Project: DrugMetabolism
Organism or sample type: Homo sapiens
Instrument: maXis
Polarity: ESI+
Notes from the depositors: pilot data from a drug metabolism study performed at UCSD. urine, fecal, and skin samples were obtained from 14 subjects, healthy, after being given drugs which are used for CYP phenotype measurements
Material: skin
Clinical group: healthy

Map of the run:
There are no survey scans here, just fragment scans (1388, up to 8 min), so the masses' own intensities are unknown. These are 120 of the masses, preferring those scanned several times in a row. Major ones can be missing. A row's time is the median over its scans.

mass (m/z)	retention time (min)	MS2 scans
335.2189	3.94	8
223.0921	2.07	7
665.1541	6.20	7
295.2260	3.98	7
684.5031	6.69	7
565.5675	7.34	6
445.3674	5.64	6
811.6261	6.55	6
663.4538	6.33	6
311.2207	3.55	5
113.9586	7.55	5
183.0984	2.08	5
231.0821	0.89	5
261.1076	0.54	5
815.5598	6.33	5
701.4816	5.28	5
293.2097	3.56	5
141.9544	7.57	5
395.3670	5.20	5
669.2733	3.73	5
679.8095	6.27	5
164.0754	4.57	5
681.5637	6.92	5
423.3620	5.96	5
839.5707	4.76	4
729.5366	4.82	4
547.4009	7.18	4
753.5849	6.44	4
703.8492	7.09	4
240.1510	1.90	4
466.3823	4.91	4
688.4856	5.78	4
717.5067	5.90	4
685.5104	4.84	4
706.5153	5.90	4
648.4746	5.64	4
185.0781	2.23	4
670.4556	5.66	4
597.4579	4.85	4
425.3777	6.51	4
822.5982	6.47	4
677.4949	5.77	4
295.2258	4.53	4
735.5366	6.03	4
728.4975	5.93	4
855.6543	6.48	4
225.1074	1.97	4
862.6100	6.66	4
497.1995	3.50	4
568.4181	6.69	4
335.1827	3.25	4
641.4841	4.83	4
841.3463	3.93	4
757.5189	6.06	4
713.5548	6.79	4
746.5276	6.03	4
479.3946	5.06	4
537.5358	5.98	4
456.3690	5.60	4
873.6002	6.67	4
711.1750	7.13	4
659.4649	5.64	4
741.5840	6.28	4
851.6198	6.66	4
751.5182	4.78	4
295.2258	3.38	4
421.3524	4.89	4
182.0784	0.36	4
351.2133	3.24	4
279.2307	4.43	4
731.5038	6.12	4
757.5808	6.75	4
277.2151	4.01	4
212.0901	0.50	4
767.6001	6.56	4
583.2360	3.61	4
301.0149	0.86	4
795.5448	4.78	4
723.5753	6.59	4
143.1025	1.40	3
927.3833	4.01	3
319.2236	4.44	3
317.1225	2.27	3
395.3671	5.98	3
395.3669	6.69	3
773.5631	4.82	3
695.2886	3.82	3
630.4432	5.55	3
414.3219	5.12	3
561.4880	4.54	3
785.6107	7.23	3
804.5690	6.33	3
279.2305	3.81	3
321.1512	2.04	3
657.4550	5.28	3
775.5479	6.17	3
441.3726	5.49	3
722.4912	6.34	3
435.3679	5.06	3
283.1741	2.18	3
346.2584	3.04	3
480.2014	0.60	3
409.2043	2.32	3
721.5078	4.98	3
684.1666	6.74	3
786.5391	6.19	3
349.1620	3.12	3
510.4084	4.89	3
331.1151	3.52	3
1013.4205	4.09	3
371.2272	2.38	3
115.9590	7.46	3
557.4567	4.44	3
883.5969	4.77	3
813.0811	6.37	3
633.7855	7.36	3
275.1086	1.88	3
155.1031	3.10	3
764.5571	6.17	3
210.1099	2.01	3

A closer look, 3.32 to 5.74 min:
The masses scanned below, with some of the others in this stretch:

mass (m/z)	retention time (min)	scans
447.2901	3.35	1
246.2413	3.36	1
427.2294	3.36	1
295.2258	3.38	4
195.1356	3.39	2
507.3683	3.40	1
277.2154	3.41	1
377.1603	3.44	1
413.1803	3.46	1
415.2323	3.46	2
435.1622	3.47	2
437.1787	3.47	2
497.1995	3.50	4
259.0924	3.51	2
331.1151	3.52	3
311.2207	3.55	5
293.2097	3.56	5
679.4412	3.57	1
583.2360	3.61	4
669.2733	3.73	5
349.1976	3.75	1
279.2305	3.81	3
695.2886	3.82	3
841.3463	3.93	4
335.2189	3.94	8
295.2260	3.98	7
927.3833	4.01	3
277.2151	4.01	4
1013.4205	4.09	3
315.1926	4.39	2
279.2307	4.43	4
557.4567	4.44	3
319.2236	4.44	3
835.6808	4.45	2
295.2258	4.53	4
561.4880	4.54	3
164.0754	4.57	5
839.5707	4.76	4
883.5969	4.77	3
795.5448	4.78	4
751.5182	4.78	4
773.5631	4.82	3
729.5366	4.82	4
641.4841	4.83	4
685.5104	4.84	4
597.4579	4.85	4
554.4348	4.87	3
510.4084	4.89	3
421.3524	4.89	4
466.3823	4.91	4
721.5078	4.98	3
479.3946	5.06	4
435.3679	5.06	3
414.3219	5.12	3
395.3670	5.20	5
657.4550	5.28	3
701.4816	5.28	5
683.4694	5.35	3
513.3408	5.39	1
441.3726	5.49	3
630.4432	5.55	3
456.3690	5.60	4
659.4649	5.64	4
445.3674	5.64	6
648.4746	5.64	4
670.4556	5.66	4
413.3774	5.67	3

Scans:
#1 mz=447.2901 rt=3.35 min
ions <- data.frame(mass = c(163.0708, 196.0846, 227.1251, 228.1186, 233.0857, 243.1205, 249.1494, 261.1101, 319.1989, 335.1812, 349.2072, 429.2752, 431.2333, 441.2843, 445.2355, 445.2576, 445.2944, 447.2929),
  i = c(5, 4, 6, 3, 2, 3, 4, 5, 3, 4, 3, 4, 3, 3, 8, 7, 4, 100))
Best ion formula, uncertain: C21H44NaO8+. Another ion of the same compound would help confirm this.

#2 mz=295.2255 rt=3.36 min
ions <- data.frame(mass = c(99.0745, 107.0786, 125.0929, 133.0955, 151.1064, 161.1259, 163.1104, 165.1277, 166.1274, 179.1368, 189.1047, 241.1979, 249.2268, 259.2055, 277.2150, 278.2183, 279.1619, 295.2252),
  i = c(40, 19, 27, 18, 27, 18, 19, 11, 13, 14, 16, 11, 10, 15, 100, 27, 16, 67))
Composition C18H31O3+; not identified further. Some main peaks are unassigned, so the spectrum may be mixed.

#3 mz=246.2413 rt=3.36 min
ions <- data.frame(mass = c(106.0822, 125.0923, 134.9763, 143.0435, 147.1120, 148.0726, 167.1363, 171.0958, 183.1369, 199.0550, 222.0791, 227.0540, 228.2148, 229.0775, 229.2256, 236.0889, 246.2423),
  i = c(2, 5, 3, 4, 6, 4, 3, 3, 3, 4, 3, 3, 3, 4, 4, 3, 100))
Best ion formula, uncertain: C14H32NO2+. This scan alone may not settle the call.

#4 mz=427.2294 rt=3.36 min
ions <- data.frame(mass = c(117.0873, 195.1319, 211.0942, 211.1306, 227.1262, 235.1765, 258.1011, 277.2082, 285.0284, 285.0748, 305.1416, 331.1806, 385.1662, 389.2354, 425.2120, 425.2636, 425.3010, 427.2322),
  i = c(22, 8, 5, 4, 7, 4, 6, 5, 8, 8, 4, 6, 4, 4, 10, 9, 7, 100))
Composition C20H36NaO8+; not identified further. Another ion of the same compound would help confirm this.

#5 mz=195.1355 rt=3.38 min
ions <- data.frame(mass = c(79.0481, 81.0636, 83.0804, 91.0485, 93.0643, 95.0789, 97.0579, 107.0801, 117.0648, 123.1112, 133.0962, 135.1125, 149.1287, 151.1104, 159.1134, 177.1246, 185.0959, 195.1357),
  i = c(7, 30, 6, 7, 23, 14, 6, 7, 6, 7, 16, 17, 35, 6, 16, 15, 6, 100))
Composition C12H19O2+; not identified further.

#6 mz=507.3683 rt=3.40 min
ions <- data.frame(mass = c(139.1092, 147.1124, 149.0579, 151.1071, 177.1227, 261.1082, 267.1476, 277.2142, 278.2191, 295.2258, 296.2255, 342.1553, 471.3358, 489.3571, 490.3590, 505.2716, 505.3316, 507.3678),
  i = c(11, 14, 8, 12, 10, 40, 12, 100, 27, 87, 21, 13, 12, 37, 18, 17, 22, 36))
Best ion formula, uncertain: C30H51O6+.

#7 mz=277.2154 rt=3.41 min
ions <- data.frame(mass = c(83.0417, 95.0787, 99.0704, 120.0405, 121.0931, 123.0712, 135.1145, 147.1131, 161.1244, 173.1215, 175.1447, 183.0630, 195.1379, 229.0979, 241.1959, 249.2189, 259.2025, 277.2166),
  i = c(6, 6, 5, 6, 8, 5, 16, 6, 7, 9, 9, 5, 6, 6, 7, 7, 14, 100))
Composition C18H29O2+; not identified further.

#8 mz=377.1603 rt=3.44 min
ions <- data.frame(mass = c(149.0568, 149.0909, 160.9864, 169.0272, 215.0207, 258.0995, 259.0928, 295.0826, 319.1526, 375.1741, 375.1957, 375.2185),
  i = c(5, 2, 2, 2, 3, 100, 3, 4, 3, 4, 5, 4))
Best ion formula, uncertain: C18H26NaO7+. Another ion of the same compound would help confirm this.

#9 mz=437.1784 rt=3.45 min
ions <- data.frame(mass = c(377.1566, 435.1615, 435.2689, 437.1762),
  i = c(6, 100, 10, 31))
Ion C20H30NaO9+, likely [M+Na]+ of C20H30O9; structure open.

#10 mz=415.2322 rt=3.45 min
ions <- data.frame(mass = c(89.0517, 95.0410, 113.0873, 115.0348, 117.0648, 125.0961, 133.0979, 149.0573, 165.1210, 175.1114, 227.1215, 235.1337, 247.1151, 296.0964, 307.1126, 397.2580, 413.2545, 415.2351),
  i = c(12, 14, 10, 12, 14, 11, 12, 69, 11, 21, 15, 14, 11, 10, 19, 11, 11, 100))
Composition C21H35O8+; not identified further. This scan alone may not settle the call.

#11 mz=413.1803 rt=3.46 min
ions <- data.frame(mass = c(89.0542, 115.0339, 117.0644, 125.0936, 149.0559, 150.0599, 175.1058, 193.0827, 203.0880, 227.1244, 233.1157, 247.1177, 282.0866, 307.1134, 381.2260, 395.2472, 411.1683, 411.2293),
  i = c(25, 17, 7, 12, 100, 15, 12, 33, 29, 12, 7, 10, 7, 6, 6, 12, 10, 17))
Best ion formula, uncertain: C20H29O9+. This scan alone may not settle the call. Some main peaks are unassigned, so the spectrum may be mixed.

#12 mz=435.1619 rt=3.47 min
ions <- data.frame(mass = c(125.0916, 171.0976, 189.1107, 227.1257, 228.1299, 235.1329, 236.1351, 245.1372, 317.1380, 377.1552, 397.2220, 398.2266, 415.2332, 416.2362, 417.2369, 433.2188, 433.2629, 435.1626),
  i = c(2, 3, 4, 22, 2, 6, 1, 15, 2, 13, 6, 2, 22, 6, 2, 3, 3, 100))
Best ion formula, uncertain: C20H28NaO9+. This scan alone may not settle the call.

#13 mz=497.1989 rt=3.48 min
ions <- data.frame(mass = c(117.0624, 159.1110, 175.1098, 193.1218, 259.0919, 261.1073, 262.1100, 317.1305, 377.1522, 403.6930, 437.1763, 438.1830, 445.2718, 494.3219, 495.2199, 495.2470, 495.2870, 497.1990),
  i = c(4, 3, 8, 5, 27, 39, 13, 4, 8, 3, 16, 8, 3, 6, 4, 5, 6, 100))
Best ion formula, uncertain: C22H34NaO11+. This scan alone may not settle the call.

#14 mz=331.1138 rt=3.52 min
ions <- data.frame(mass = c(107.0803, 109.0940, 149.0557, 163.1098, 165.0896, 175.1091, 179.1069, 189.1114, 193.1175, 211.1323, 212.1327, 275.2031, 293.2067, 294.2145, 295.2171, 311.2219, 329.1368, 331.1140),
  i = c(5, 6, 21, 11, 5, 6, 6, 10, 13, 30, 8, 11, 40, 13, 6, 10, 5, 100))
Best ion formula, uncertain: C16H20NaO6+. This scan alone may not settle the call.

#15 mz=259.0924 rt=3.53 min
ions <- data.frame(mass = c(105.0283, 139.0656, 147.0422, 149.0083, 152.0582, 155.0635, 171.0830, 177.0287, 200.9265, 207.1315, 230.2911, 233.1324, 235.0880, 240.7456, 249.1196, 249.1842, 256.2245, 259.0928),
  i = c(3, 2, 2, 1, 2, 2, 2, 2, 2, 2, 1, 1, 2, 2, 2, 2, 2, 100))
Best ion formula, uncertain: C13H16NaO4+. This scan alone may not settle the call.

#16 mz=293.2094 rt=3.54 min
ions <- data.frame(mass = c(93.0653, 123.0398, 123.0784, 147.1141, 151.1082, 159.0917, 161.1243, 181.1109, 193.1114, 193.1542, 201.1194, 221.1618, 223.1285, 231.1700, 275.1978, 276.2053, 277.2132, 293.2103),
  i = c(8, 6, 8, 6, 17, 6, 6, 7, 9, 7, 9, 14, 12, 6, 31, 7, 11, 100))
Best ion formula, uncertain: C18H29O3+. This scan alone may not settle the call.

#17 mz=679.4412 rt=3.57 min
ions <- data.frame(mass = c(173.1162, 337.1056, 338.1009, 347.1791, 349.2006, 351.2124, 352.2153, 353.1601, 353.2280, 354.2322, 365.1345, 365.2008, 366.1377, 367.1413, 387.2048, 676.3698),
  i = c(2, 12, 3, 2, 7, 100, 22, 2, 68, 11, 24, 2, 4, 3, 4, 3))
Best ion formula, uncertain: C36H64NaO10+.

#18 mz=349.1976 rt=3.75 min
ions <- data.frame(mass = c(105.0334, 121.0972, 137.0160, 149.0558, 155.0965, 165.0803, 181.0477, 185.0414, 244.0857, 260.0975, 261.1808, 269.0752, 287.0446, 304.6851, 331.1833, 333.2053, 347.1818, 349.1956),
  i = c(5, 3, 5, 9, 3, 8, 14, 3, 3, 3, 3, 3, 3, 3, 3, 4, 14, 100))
Mass differences fit H2O to 331.1833.

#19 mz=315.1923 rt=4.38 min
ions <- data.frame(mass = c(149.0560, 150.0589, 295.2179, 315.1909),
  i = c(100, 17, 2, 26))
Best ion formula, uncertain: C20H27O3+. This scan alone may not settle the call. Some main peaks are unassigned, so the spectrum may be mixed.

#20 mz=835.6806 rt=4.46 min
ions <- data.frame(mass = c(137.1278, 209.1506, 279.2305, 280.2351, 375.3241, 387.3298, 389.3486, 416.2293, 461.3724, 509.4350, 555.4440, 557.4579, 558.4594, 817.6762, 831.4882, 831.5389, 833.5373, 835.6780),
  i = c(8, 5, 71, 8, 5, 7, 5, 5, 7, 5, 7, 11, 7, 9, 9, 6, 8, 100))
Best ion formula, uncertain: C54H91O6+.

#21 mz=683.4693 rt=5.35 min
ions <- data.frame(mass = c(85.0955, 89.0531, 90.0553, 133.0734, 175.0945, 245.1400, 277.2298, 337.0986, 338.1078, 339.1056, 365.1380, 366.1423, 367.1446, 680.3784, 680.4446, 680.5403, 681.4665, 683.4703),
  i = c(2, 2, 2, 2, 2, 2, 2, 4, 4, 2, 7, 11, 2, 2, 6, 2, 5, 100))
Best ion formula, uncertain: C36H68NaO10+. Another ion of the same compound would help confirm this.

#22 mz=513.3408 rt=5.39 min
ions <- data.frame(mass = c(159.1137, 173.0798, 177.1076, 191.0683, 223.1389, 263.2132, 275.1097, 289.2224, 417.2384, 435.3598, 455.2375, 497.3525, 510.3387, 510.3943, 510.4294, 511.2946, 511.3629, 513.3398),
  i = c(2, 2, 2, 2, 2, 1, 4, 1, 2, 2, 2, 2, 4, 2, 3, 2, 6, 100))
No annotation.

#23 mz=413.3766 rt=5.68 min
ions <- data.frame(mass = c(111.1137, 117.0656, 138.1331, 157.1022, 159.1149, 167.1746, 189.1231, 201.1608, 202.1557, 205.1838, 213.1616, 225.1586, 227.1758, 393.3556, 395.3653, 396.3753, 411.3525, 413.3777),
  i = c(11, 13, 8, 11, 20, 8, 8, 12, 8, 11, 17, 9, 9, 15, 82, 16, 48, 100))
Best ion formula, uncertain: C29H49O+.

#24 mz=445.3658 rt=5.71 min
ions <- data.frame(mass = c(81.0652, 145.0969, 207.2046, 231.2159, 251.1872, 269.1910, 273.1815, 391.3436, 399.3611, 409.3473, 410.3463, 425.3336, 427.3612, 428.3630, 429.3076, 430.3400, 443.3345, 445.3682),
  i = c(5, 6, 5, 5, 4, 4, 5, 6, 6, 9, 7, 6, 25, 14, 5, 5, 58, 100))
Composition C29H49O3+; not identified further. This scan alone may not settle the call.

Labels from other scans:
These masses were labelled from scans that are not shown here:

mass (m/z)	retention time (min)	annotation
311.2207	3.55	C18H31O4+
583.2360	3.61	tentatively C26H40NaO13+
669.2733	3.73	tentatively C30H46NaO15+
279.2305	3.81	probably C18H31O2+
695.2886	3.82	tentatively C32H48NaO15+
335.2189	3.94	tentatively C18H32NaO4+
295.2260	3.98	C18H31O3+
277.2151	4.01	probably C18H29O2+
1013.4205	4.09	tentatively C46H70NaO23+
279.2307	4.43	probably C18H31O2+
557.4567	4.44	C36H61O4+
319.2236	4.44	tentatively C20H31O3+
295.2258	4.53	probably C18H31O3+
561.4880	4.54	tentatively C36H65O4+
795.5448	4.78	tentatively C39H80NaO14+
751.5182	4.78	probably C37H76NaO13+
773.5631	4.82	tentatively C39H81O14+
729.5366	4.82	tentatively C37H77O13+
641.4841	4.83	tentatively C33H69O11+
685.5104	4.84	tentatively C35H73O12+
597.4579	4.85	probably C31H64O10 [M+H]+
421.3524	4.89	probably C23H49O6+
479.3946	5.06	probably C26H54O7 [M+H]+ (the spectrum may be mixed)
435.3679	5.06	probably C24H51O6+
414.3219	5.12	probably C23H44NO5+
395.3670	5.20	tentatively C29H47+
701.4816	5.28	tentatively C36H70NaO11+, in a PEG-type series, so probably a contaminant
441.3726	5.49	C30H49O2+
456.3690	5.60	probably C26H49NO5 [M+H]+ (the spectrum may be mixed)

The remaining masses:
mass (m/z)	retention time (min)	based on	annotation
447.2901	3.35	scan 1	tentatively C21H44NaO8+
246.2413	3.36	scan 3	tentatively C14H32NO2+
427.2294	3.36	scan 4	probably C20H36NaO8+
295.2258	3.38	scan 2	probably C18H31O3+ (the spectrum may be mixed)
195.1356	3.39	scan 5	probably C12H19O2+
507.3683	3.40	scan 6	tentatively C30H51O6+
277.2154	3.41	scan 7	probably C18H29O2+
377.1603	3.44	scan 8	tentatively C18H26NaO7+
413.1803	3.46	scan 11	tentatively C20H29O9+ (the spectrum may be mixed)
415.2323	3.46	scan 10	probably C21H35O8+
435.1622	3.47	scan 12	tentatively C20H28NaO9+
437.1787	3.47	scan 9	probably C20H30O9 [M+Na]+
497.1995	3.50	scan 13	tentatively C22H34NaO11+
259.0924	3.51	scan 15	tentatively C13H16NaO4+
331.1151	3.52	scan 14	tentatively C16H20NaO6+
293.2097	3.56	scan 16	tentatively C18H29O3+
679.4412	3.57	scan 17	tentatively C36H64NaO10+
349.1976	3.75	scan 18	unknown
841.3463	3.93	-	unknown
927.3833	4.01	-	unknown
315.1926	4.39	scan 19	tentatively C20H27O3+ (the spectrum may be mixed)
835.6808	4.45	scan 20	tentatively C54H91O6+
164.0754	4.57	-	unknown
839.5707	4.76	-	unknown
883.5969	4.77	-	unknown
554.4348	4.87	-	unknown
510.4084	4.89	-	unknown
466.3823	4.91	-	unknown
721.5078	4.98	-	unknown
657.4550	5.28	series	probably an ethoxylated polymer, in a series 44.026 Da apart in neutral mass
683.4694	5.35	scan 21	tentatively C36H68NaO10+
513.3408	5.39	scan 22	unknown
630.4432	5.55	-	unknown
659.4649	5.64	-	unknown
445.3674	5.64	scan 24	probably C29H49O3+
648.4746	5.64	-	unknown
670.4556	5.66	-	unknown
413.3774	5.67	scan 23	tentatively C29H49O+